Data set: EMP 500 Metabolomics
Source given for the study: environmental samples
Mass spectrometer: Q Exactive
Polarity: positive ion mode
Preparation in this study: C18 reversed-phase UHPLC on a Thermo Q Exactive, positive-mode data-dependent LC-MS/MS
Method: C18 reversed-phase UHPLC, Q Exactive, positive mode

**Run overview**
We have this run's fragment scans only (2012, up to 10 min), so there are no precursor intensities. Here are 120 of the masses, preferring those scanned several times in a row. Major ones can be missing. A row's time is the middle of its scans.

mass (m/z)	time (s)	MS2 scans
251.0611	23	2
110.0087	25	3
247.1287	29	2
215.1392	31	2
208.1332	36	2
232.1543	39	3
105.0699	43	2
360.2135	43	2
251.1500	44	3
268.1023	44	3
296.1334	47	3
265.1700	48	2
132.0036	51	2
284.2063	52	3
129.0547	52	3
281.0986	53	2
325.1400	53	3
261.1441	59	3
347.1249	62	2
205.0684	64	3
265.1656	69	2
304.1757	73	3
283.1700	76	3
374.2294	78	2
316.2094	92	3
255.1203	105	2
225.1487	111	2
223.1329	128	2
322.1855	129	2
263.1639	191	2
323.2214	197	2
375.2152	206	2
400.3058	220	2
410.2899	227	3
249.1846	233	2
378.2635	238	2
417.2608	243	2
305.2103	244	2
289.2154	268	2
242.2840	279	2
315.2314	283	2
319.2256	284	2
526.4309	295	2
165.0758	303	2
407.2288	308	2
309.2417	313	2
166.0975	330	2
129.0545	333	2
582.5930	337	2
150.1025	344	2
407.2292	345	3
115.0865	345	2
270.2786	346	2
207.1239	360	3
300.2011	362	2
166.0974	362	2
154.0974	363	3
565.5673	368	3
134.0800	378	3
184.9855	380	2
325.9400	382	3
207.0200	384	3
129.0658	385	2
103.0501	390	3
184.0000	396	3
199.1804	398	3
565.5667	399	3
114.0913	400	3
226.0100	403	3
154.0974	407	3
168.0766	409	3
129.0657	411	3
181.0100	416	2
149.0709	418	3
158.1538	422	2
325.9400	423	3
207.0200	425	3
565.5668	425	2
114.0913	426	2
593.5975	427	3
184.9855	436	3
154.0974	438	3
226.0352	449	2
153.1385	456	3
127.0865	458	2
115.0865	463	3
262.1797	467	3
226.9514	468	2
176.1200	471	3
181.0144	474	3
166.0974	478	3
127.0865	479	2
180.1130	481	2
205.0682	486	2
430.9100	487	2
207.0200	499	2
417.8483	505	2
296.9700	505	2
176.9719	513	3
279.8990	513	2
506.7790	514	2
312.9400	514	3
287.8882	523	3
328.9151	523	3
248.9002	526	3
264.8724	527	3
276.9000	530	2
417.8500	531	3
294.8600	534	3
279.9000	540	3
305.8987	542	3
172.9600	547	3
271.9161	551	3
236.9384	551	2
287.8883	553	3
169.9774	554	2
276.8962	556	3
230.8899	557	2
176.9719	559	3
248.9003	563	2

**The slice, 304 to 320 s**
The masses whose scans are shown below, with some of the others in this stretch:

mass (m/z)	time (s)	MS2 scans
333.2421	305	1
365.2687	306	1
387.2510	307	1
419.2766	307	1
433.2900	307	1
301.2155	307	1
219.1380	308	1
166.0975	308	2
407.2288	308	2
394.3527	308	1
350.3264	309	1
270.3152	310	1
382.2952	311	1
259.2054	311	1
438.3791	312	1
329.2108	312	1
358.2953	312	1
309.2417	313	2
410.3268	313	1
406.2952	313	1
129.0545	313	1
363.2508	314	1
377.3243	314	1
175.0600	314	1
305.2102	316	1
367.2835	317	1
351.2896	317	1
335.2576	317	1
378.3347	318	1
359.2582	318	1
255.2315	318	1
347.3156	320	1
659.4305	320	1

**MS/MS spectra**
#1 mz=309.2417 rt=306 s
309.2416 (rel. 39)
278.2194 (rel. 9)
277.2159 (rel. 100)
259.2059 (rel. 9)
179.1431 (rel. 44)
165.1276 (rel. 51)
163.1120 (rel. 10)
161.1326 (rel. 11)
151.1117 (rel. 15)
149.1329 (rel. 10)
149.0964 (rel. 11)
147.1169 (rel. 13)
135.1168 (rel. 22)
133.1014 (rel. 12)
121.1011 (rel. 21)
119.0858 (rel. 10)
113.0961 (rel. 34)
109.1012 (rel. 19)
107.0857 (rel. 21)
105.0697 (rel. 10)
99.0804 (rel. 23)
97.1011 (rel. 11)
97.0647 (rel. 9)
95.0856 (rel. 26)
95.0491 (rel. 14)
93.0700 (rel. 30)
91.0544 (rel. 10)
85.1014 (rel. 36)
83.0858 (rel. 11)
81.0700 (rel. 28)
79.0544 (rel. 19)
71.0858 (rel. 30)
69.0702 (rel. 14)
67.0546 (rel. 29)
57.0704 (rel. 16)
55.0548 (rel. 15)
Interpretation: The ion is C19H33O3+. Likely class: Fatty Acyls.
Peak assignments: m/z 55.0548 C4H7+; m/z 57.0704 C4H9+; m/z 67.0546 C5H7+; m/z 69.0702 C5H9+; m/z 71.0858 C5H11+; m/z 79.0544 C6H7+; m/z 81.0700 C6H9+; m/z 83.0858 C6H11+; m/z 85.1014 C6H13+; m/z 91.0544 C7H7+; m/z 93.0700 C7H9+; m/z 95.0491 C6H7O+; m/z 95.0856 C7H11+; m/z 97.0647 C6H9O+; m/z 97.1011 C7H13+; m/z 99.0804 C6H11O+; m/z 105.0697 C8H9+; m/z 107.0857 C8H11+; m/z 109.1012 C8H13+; m/z 113.0961 C7H13O+; m/z 119.0858 C9H11+; m/z 121.1011 C9H13+; m/z 133.1014 C10H13+; m/z 135.1168 C10H15+; m/z 147.1169 C11H15+; m/z 149.0964 C10H13O+; m/z 149.1329 C11H17+; m/z 151.1117 C10H15O+; m/z 161.1326 C12H17+; m/z 163.1120 C11H15O+; m/z 165.1276 C11H17O+; m/z 179.1431 C12H19O+; m/z 259.2059 C18H27O+; m/z 277.2159 C18H29O2+ (CH4O lost); m/z 309.2416 precursor

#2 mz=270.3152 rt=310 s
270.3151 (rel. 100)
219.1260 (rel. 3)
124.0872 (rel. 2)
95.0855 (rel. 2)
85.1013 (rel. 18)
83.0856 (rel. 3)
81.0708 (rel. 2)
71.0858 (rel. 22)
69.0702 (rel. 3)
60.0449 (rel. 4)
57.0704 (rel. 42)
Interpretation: The ion is C18H40N+.
Peak assignments: m/z 57.0704 C4H9+; m/z 69.0702 C5H9+; m/z 71.0858 C5H11+; m/z 83.0856 C6H11+; m/z 85.1013 C6H13+; m/z 270.3151 precursor

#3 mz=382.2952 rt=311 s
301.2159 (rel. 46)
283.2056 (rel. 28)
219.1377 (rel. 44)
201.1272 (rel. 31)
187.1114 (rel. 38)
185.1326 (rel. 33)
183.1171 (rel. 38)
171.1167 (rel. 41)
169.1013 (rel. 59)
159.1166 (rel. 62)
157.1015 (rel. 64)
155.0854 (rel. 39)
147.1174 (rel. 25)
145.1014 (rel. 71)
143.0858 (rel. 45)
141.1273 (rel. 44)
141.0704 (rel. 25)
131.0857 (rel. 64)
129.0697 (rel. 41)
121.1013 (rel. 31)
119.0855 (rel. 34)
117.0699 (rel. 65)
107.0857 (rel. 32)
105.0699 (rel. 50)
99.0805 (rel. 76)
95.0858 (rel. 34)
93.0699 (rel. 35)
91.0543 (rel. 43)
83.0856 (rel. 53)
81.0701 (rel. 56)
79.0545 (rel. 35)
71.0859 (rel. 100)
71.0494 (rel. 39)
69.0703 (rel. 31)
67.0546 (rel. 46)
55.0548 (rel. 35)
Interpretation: Best ion formula, uncertain: C22H40NO4+.
Peak assignments: m/z 55.0548 C4H7+; m/z 67.0546 C5H7+; m/z 69.0703 C5H9+; m/z 71.0494 C4H7O+; m/z 71.0859 C5H11+; m/z 79.0545 C6H7+; m/z 81.0701 C6H9+; m/z 83.0856 C6H11+; m/z 91.0543 C7H7+; m/z 93.0699 C7H9+; m/z 95.0858 C7H11+; m/z 99.0805 C6H11O+; m/z 105.0699 C8H9+; m/z 107.0857 C8H11+; m/z 117.0699 C9H9+; m/z 119.0855 C9H11+; m/z 121.1013 C9H13+; m/z 129.0697 C10H9+; m/z 131.0857 C10H11+; m/z 141.0704 C11H9+; m/z 141.1273 C9H17O+; m/z 143.0858 C11H11+; m/z 145.1014 C11H13+; m/z 147.1174 C11H15+; m/z 155.0854 C12H11+; m/z 157.1015 C12H13+; m/z 159.1166 C12H15+; m/z 169.1013 C13H13+; m/z 171.1167 C13H15+; m/z 183.1171 C14H15+; m/z 185.1326 C14H17+; m/z 187.1114 C13H15O+; m/z 201.1272 C14H17O+; m/z 283.2056 C20H27O+; m/z 301.2159 C20H29O2+

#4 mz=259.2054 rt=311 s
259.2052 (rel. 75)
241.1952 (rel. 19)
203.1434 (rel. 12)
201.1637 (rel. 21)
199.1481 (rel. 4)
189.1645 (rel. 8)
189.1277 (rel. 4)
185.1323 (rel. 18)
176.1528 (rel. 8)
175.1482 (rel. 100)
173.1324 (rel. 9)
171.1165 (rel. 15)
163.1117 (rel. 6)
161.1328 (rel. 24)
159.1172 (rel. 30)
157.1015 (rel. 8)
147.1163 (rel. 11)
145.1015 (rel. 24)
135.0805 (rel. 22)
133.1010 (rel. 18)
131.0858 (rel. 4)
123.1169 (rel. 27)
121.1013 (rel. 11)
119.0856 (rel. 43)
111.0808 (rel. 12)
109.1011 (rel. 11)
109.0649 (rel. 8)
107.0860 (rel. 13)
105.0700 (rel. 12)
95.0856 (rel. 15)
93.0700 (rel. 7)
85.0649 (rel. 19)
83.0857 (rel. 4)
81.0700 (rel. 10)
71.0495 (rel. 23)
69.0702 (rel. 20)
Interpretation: The ion is C18H27O+.
Peak assignments: m/z 69.0702 C5H9+; m/z 71.0495 C4H7O+; m/z 81.0700 C6H9+; m/z 85.0649 C5H9O+; m/z 93.0700 C7H9+; m/z 95.0856 C7H11+; m/z 105.0700 C8H9+; m/z 107.0860 C8H11+; m/z 109.0649 C7H9O+; m/z 109.1011 C8H13+; m/z 111.0808 C7H11O+; m/z 119.0856 C9H11+; m/z 121.1013 C9H13+; m/z 123.1169 C9H15+; m/z 131.0858 C10H11+; m/z 133.1010 C10H13+; m/z 135.0805 C9H11O+; m/z 145.1015 C11H13+; m/z 147.1163 C11H15+; m/z 157.1015 C12H13+; m/z 159.1172 C12H15+; m/z 161.1328 C12H17+ (C6H10O lost); m/z 163.1117 C11H15O+ (C7H12 lost); m/z 171.1165 C13H15+ (C5H12O lost); m/z 173.1324 C13H17+ (C5H10O lost); m/z 175.1482 C13H19+ (C5H8O lost); m/z 185.1323 C14H17+ (C4H10O lost); m/z 189.1277 C13H17O+ (C5H10 lost); m/z 189.1645 C14H21+ (C4H6O lost); m/z 201.1637 C15H21+ (C3H6O lost); m/z 203.1434 C14H19O+ (C4H8 lost); m/z 241.1952 C18H25+ (H2O lost); m/z 259.2052 precursor

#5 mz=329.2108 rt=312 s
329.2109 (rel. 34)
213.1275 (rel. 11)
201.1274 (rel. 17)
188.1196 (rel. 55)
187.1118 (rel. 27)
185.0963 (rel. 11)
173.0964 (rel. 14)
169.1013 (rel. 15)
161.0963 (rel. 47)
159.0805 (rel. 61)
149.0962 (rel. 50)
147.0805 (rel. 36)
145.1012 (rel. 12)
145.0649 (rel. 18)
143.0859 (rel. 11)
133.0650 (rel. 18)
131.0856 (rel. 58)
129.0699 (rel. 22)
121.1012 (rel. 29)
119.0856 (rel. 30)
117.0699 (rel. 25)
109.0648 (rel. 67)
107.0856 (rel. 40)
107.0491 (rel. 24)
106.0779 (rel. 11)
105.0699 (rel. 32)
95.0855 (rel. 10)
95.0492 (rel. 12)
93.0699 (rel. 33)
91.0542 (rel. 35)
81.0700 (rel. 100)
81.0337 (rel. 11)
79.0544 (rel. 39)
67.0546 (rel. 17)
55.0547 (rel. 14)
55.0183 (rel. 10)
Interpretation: The ion is C21H29O3+.
Peak assignments: m/z 55.0183 C3H3O+; m/z 55.0547 C4H7+; m/z 67.0546 C5H7+; m/z 79.0544 C6H7+; m/z 81.0337 C5H5O+; m/z 81.0700 C6H9+; m/z 91.0542 C7H7+; m/z 93.0699 C7H9+; m/z 95.0492 C6H7O+; m/z 95.0855 C7H11+; m/z 105.0699 C8H9+; m/z 106.0779 C8H10+•; m/z 107.0491 C7H7O+; m/z 107.0856 C8H11+; m/z 109.0648 C7H9O+; m/z 117.0699 C9H9+; m/z 119.0856 C9H11+; m/z 121.1012 C9H13+; m/z 129.0699 C10H9+; m/z 131.0856 C10H11+; m/z 133.0650 C9H9O+; m/z 143.0859 C11H11+; m/z 145.0649 C10H9O+; m/z 145.1012 C11H13+; m/z 147.0805 C10H11O+; m/z 149.0962 C10H13O+; m/z 159.0805 C11H11O+; m/z 161.0963 C11H13O+; m/z 169.1013 C13H13+; m/z 173.0964 C12H13O+; m/z 185.0963 C13H13O+; m/z 187.1118 C13H15O+; m/z 188.1196 C13H16O+•; m/z 201.1274 C14H17O+; m/z 213.1275 C15H17O+; m/z 329.2109 precursor

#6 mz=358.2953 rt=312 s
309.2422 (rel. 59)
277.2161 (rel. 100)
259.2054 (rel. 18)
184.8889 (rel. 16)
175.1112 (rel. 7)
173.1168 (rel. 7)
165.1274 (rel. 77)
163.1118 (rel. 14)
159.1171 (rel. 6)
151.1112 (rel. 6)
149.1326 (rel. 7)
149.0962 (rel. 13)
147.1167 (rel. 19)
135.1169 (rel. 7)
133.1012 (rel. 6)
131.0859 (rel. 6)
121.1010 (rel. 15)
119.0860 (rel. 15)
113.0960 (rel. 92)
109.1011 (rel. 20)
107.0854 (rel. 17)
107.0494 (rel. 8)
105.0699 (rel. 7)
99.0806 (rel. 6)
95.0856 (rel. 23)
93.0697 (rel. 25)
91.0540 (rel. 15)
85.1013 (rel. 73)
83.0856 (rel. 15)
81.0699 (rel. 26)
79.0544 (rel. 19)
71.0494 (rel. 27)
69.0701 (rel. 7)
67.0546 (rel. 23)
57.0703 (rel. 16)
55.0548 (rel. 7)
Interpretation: Likely formula C20H36O4 ([M+NH4]+, ion C20H40NO4+).
Peak assignments: m/z 55.0548 C4H7+; m/z 57.0703 C4H9+; m/z 67.0546 C5H7+; m/z 69.0701 C5H9+; m/z 71.0494 C4H7O+; m/z 79.0544 C6H7+; m/z 81.0699 C6H9+; m/z 83.0856 C6H11+; m/z 85.1013 C6H13+; m/z 91.0540 C7H7+; m/z 93.0697 C7H9+; m/z 95.0856 C7H11+; m/z 99.0806 C6H11O+; m/z 105.0699 C8H9+; m/z 107.0494 C7H7O+; m/z 107.0854 C8H11+; m/z 109.1011 C8H13+; m/z 113.0960 C7H13O+; m/z 119.0860 C9H11+; m/z 121.1010 C9H13+; m/z 131.0859 C10H11+; m/z 133.1012 C10H13+; m/z 135.1169 C10H15+; m/z 147.1167 C11H15+; m/z 149.0962 C10H13O+; m/z 149.1326 C11H17+; m/z 151.1112 C10H15O+; m/z 159.1171 C12H15+; m/z 163.1118 C11H15O+; m/z 165.1274 C11H17O+; m/z 173.1168 C9H17O3+; m/z 175.1112 C12H15O+; m/z 259.2054 C18H27O+; m/z 277.2161 C18H29O2+; m/z 309.2422 C19H33O3+

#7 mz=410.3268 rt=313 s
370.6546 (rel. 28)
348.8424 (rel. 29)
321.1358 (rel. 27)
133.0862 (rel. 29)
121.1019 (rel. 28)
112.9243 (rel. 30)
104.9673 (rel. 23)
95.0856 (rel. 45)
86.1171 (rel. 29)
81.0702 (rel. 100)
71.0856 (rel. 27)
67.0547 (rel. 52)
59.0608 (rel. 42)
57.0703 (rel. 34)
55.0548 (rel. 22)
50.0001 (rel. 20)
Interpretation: Best ion formula, uncertain: C24H44NO4+.
Peak assignments: m/z 55.0548 C4H7+; m/z 57.0703 C4H9+; m/z 67.0547 C5H7+; m/z 71.0856 C5H11+; m/z 81.0702 C6H9+; m/z 95.0856 C7H11+; m/z 121.1019 C9H13+

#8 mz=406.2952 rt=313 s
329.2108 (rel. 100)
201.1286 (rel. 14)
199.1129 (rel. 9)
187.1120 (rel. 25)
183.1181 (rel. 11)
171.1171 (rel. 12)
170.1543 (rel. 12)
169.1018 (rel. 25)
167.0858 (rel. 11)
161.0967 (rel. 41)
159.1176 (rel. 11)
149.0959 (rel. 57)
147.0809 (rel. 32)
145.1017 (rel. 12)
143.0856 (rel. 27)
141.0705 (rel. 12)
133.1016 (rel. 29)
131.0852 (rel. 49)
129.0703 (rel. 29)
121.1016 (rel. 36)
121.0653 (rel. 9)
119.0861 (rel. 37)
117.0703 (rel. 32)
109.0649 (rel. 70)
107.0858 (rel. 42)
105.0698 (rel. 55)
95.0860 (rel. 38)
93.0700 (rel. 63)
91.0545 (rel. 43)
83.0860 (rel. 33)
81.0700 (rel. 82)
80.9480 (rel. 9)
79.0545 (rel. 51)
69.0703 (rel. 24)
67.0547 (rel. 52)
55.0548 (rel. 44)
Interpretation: Likely formula C24H36O4 ([M+NH4]+, ion C24H40NO4+).
Peak assignments: m/z 55.0548 C4H7+; m/z 67.0547 C5H7+; m/z 69.0703 C5H9+; m/z 79.0545 C6H7+; m/z 81.0700 C6H9+; m/z 83.0860 C6H11+; m/z 91.0545 C7H7+; m/z 93.0700 C7H9+; m/z 95.0860 C7H11+; m/z 105.0698 C8H9+; m/z 107.0858 C8H11+; m/z 109.0649 C7H9O+; m/z 117.0703 C9H9+; m/z 119.0861 C9H11+; m/z 121.0653 C8H9O+; m/z 121.1016 C9H13+; m/z 129.0703 C10H9+; m/z 131.0852 C10H11+; m/z 133.1016 C10H13+; m/z 141.0705 C11H9+; m/z 143.0856 C11H11+; m/z 145.1017 C11H13+; m/z 147.0809 C10H11O+; m/z 149.0959 C10H13O+; m/z 159.1176 C12H15+; m/z 161.0967 C11H13O+; m/z 167.0858 C13H11+; m/z 169.1018 C13H13+; m/z 170.1543 C10H20NO+; m/z 171.1171 C13H15+; m/z 187.1120 C13H15O+; m/z 199.1129 C14H15O+; m/z 201.1286 C14H17O+; m/z 329.2108 C21H29O3+

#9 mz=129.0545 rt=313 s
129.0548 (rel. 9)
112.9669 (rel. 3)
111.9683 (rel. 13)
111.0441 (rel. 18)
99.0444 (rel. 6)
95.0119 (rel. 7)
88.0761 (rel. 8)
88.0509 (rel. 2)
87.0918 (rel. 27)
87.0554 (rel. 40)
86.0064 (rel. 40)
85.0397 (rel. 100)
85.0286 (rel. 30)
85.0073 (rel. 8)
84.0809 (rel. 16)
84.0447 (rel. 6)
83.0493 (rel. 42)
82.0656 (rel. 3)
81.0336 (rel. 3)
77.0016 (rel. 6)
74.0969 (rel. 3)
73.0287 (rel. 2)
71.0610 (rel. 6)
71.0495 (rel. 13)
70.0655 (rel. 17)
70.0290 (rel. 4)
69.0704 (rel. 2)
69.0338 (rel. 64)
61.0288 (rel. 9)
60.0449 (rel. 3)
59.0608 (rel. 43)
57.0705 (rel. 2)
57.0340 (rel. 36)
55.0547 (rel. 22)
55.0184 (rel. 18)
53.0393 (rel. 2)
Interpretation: Neutral losses: H2O to 111.0441, CH2O2 to 83.0493, C2H4O2 to 69.0338, C2H2O3 to 55.0547. Low-mass fragments fit 99.0444 C5H7O2+, 87.0554 C3H7N2O+, 85.0397 C3H5N2O+, 85.0286 C4H5O2+, 84.0447 C4H6NO+, 71.0610 C3H7N2+, 71.0495 C4H7O+, 69.0338 C4H5O+, 61.0288 C2H5O2+, 59.0608 C2H7N2+, 57.0340 C3H5O+, 55.0547 C4H7+, 55.0184 C3H3O+.

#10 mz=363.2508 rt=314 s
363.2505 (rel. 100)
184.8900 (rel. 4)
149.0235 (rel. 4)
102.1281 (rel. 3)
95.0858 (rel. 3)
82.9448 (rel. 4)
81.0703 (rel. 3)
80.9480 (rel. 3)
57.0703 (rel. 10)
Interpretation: Elutes with scan 6, and the two masses fit one molecule, C20H36O4, as [M+NH4]+ there and [M+Na]+ here. That would make the ion C20H36NaO4+.

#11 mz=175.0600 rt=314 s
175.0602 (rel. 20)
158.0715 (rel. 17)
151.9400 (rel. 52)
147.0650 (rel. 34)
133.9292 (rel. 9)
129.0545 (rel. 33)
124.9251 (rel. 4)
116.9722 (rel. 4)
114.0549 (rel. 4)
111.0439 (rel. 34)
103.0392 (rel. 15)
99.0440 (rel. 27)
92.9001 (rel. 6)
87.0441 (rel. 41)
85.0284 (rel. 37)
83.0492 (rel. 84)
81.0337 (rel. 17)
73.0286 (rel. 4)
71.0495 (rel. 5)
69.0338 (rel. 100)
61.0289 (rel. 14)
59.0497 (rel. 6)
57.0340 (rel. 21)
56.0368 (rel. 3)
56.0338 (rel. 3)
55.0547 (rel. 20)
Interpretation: Likely formula C7H10O5 ([M+H]+, ion C7H11O5+).
Peak assignments: m/z 55.0547 C4H7+; m/z 57.0340 C3H5O+; m/z 59.0497 C3H7O+; m/z 61.0289 C2H5O2+; m/z 69.0338 C4H5O+; m/z 71.0495 C4H7O+; m/z 81.0337 C5H5O+ (C2H6O4 lost); m/z 83.0492 C5H7O+ (C2H4O4 lost); m/z 85.0284 C4H5O2+ (C3H6O3 lost); m/z 87.0441 C4H7O2+ (C3H4O3 lost); m/z 99.0440 C5H7O2+ (C2H4O3 lost); m/z 103.0392 C4H7O3+ (C3H4O2 lost); m/z 111.0439 C6H7O2+ (CH2O2 + H2O lost); m/z 129.0545 C6H9O3+ (CH2O2 lost); m/z 147.0650 C6H11O4+ (CO lost); m/z 175.0602 precursor
Structure candidates, most likely first: O=COC1COC2C(O)COC12 as [M+H]+, p=0.41; [2-(3,4-dihydroxyoxolan-2-yl)-2-hydroxyethyl] formate, O=COCC(O)C1OCC(O)C1O as [M+H-H2O]+, p=0.06; 3,5,10,11-tetraoxatricyclo[6.2.1.02,6]undecan-7-ol, OC1C2COC(O2)C2OCOC12 as [M+H]+, p=0.06; other, p=0.47

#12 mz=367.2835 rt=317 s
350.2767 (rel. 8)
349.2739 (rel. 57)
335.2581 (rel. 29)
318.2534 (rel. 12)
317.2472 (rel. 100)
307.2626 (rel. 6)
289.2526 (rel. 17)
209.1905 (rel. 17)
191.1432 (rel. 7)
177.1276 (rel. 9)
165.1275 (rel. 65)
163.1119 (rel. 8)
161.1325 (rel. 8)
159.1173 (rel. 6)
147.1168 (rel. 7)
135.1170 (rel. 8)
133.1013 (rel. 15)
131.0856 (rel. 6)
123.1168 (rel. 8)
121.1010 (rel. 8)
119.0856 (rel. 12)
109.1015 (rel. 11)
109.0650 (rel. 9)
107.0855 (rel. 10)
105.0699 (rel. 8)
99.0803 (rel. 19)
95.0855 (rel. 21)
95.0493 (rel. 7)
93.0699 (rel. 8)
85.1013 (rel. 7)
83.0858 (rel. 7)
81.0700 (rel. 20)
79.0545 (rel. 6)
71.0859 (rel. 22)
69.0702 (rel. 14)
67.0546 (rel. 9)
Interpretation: The ion is C22H39O4+.
Peak assignments: m/z 67.0546 C5H7+; m/z 69.0702 C5H9+; m/z 71.0859 C5H11+; m/z 79.0545 C6H7+; m/z 81.0700 C6H9+; m/z 83.0858 C6H11+; m/z 85.1013 C6H13+; m/z 93.0699 C7H9+; m/z 95.0493 C6H7O+; m/z 95.0855 C7H11+; m/z 99.0803 C6H11O+; m/z 105.0699 C8H9+; m/z 107.0855 C8H11+; m/z 109.0650 C7H9O+; m/z 109.1015 C8H13+; m/z 119.0856 C9H11+; m/z 121.1010 C9H13+; m/z 123.1168 C9H15+; m/z 131.0856 C10H11+; m/z 133.1013 C10H13+; m/z 135.1170 C10H15+; m/z 147.1168 C11H15+; m/z 159.1173 C12H15+; m/z 161.1325 C12H17+; m/z 163.1119 C11H15O+; m/z 165.1275 C11H17O+; m/z 177.1276 C12H17O+; m/z 191.1432 C13H19O+; m/z 209.1905 C14H25O+; m/z 289.2526 C20H33O+ (C2H6O3 lost); m/z 307.2626 C20H35O2+ (C2H4O2 lost); m/z 317.2472 C21H33O2+; m/z 335.2581 C21H35O3+ (CH4O lost); m/z 349.2739 C22H37O3+ (H2O lost)

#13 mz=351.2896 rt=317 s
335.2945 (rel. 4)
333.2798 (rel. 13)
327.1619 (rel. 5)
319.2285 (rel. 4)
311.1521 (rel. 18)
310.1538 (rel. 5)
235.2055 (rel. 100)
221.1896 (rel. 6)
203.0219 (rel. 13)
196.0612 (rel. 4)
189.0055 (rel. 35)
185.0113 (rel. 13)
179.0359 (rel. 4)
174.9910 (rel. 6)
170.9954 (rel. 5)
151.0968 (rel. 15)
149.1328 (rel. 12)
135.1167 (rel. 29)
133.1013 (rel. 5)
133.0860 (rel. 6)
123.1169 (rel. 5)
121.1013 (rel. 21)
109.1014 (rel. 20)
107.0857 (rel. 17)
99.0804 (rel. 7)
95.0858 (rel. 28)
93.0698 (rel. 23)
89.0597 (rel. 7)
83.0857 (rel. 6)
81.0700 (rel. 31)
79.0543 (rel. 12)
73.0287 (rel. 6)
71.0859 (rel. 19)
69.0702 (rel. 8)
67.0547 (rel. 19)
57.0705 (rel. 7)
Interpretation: The ion is C22H39O3+.
Peak assignments: m/z 57.0705 C4H9+; m/z 67.0547 C5H7+; m/z 69.0702 C5H9+; m/z 71.0859 C5H11+; m/z 73.0287 C3H5O2+; m/z 79.0543 C6H7+; m/z 81.0700 C6H9+; m/z 83.0857 C6H11+; m/z 93.0698 C7H9+; m/z 95.0858 C7H11+; m/z 99.0804 C6H11O+; m/z 107.0857 C8H11+; m/z 109.1014 C8H13+; m/z 121.1013 C9H13+; m/z 123.1169 C9H15+; m/z 133.1013 C10H13+; m/z 135.1167 C10H15+; m/z 149.1328 C11H17+; m/z 221.1896 C15H25O+; m/z 235.2055 C16H27O+; m/z 333.2798 C22H37O2+ (H2O lost)

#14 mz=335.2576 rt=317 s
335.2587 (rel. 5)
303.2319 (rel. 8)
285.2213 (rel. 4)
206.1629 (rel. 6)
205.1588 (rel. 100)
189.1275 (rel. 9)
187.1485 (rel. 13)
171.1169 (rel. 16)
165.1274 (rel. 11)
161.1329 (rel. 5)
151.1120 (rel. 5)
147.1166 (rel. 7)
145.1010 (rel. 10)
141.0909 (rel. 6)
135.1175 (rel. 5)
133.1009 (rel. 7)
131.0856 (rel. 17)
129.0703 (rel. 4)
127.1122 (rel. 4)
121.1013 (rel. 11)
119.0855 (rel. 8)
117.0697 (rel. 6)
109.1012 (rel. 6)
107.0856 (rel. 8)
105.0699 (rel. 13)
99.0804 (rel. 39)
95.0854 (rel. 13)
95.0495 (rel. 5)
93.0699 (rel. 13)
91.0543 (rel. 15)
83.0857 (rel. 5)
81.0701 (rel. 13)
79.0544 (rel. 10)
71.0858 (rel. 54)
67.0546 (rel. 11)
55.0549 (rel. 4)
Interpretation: The ion is C21H35O3+.
Peak assignments: m/z 55.0549 C4H7+; m/z 67.0546 C5H7+; m/z 71.0858 C5H11+; m/z 79.0544 C6H7+; m/z 81.0701 C6H9+; m/z 83.0857 C6H11+; m/z 91.0543 C7H7+; m/z 93.0699 C7H9+; m/z 95.0495 C6H7O+; m/z 95.0854 C7H11+; m/z 99.0804 C6H11O+; m/z 105.0699 C8H9+; m/z 107.0856 C8H11+; m/z 109.1012 C8H13+; m/z 117.0697 C9H9+; m/z 119.0855 C9H11+; m/z 121.1013 C9H13+; m/z 127.1122 C8H15O+; m/z 129.0703 C10H9+; m/z 131.0856 C10H11+; m/z 133.1009 C10H13+; m/z 135.1175 C10H15+; m/z 141.0909 C8H13O2+; m/z 145.1010 C11H13+; m/z 147.1166 C11H15+; m/z 151.1120 C10H15O+; m/z 161.1329 C12H17+; m/z 165.1274 C11H17O+; m/z 171.1169 C13H15+; m/z 187.1485 C14H19+; m/z 189.1275 C13H17O+; m/z 205.1588 C14H21O+; m/z 285.2213 C20H29O+; m/z 303.2319 C20H31O2+ (CH4O lost); m/z 335.2587 precursor

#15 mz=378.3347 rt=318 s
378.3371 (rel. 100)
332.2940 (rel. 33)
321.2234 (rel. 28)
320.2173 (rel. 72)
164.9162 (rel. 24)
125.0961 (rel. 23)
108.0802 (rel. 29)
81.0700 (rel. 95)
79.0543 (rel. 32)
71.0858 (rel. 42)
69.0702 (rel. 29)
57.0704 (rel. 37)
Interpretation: Likely formula C22H45NO2 ([M+Na]+, ion C22H45NNaO2+). This ion alone may not settle the call.
Peak assignments: m/z 57.0704 C4H9+; m/z 69.0702 C5H9+; m/z 71.0858 C5H11+; m/z 79.0543 C6H7+; m/z 81.0700 C6H9+; m/z 108.0802 C7H10N+; m/z 125.0961 C8H13O+; m/z 332.2940 C20H39NNaO+ (C2H6O lost); m/z 378.3371 precursor

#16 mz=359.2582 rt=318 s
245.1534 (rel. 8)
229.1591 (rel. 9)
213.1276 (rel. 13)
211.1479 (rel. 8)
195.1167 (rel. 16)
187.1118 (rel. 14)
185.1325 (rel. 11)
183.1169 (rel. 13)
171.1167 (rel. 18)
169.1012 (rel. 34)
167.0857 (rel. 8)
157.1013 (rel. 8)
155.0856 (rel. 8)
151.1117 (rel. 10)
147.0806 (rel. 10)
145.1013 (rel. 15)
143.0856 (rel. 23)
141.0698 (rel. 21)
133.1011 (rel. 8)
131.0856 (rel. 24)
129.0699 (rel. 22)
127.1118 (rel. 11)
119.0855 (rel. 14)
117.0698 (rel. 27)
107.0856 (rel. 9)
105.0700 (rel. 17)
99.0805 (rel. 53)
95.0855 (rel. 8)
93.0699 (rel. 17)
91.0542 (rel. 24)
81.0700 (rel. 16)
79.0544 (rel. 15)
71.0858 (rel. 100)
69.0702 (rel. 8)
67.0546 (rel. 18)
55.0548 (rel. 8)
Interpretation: The ion is C23H35O3+.
Peak assignments: m/z 55.0548 C4H7+; m/z 67.0546 C5H7+; m/z 69.0702 C5H9+; m/z 71.0858 C5H11+; m/z 79.0544 C6H7+; m/z 81.0700 C6H9+; m/z 91.0542 C7H7+; m/z 93.0699 C7H9+; m/z 95.0855 C7H11+; m/z 99.0805 C6H11O+; m/z 105.0700 C8H9+; m/z 107.0856 C8H11+; m/z 117.0698 C9H9+; m/z 119.0855 C9H11+; m/z 127.1118 C8H15O+; m/z 129.0699 C10H9+; m/z 131.0856 C10H11+; m/z 133.1011 C10H13+; m/z 141.0698 C11H9+; m/z 143.0856 C11H11+; m/z 145.1013 C11H13+; m/z 147.0806 C10H11O+; m/z 151.1117 C10H15O+; m/z 155.0856 C12H11+; m/z 157.1013 C12H13+; m/z 167.0857 C13H11+; m/z 169.1012 C13H13+; m/z 171.1167 C13H15+; m/z 183.1169 C14H15+; m/z 185.1325 C14H17+; m/z 187.1118 C13H15O+; m/z 195.1167 C15H15+; m/z 211.1479 C16H19+; m/z 213.1276 C15H17O+; m/z 229.1591 C16H21O+; m/z 245.1534 C16H21O2+

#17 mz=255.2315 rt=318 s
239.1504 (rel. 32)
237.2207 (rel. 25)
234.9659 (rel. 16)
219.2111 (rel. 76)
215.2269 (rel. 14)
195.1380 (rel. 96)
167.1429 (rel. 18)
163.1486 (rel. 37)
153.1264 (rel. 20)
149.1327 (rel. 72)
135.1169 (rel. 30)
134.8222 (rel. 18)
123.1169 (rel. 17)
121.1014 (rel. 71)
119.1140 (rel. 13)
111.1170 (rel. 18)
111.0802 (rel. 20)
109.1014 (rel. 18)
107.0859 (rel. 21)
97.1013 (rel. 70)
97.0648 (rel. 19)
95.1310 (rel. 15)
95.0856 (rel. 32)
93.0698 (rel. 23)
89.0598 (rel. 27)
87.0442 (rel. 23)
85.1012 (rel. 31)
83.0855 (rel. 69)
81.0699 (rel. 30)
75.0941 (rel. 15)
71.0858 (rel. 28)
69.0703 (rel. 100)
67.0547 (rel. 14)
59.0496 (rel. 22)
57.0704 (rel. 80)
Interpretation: The ion is C16H31O2+. Likely class: Fatty Acyls.
Peak assignments: m/z 57.0704 C4H9+; m/z 59.0496 C3H7O+; m/z 67.0547 C5H7+; m/z 69.0703 C5H9+; m/z 71.0858 C5H11+; m/z 81.0699 C6H9+; m/z 83.0855 C6H11+; m/z 85.1012 C6H13+; m/z 87.0442 C4H7O2+; m/z 93.0698 C7H9+; m/z 95.0856 C7H11+; m/z 97.0648 C6H9O+; m/z 97.1013 C7H13+; m/z 107.0859 C8H11+; m/z 109.1014 C8H13+; m/z 111.0802 C7H11O+; m/z 111.1170 C8H15+; m/z 121.1014 C9H13+; m/z 123.1169 C9H15+; m/z 135.1169 C10H15+; m/z 167.1429 C11H19O+ (C5H12O lost); m/z 219.2111 C16H27+ (2 H2O lost); m/z 237.2207 C16H29O+ (H2O lost)

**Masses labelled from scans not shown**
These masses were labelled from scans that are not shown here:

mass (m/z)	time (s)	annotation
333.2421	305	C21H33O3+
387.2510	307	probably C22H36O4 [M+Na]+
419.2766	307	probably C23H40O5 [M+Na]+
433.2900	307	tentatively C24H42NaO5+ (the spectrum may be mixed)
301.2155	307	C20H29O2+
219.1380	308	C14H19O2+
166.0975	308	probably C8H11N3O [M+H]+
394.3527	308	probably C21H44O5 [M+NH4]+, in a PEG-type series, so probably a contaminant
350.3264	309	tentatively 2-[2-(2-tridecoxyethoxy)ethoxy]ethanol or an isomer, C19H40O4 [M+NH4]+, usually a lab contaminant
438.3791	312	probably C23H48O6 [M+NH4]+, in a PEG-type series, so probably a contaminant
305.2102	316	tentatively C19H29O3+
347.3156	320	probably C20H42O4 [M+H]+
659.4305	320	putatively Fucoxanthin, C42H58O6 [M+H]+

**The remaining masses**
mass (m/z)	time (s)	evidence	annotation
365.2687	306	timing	probably [M+H]+ of the molecule that gives 387.2510 (C22H36O4)
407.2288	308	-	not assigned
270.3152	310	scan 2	C18H40N+
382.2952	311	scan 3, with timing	probably [M+NH4]+ of the molecule that gives 387.2510 (C22H36O4)
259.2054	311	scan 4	C18H27O+
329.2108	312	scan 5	C21H29O3+
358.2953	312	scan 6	probably C20H36O4 [M+NH4]+
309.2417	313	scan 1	C19H33O3+
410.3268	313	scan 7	tentatively C24H44NO4+
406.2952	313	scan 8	probably C24H36O4 [M+NH4]+
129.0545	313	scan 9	not assigned
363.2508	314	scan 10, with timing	probably [M+Na]+ of the molecule that gives 358.2953 (C20H36O4)
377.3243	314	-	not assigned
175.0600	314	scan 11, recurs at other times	probably C7H10O5 [M+H]+ (perhaps background, or a peak's tail)
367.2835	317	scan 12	C22H39O4+
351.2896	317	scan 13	C22H39O3+
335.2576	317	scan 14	C21H35O3+
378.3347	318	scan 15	probably C22H45NO2 [M+Na]+
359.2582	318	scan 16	C23H35O3+
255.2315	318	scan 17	C16H31O2+

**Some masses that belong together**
- At 307 s, 3 masses probably come from one molecule, C22H36O4: 387.2510 [M+Na]+, 365.2687 [M+H]+ and 382.2952 [M+NH4]+.
- At 312 s, 2 masses probably come from one molecule, C20H36O4: 358.2953 [M+NH4]+ and 363.2508 [M+Na]+.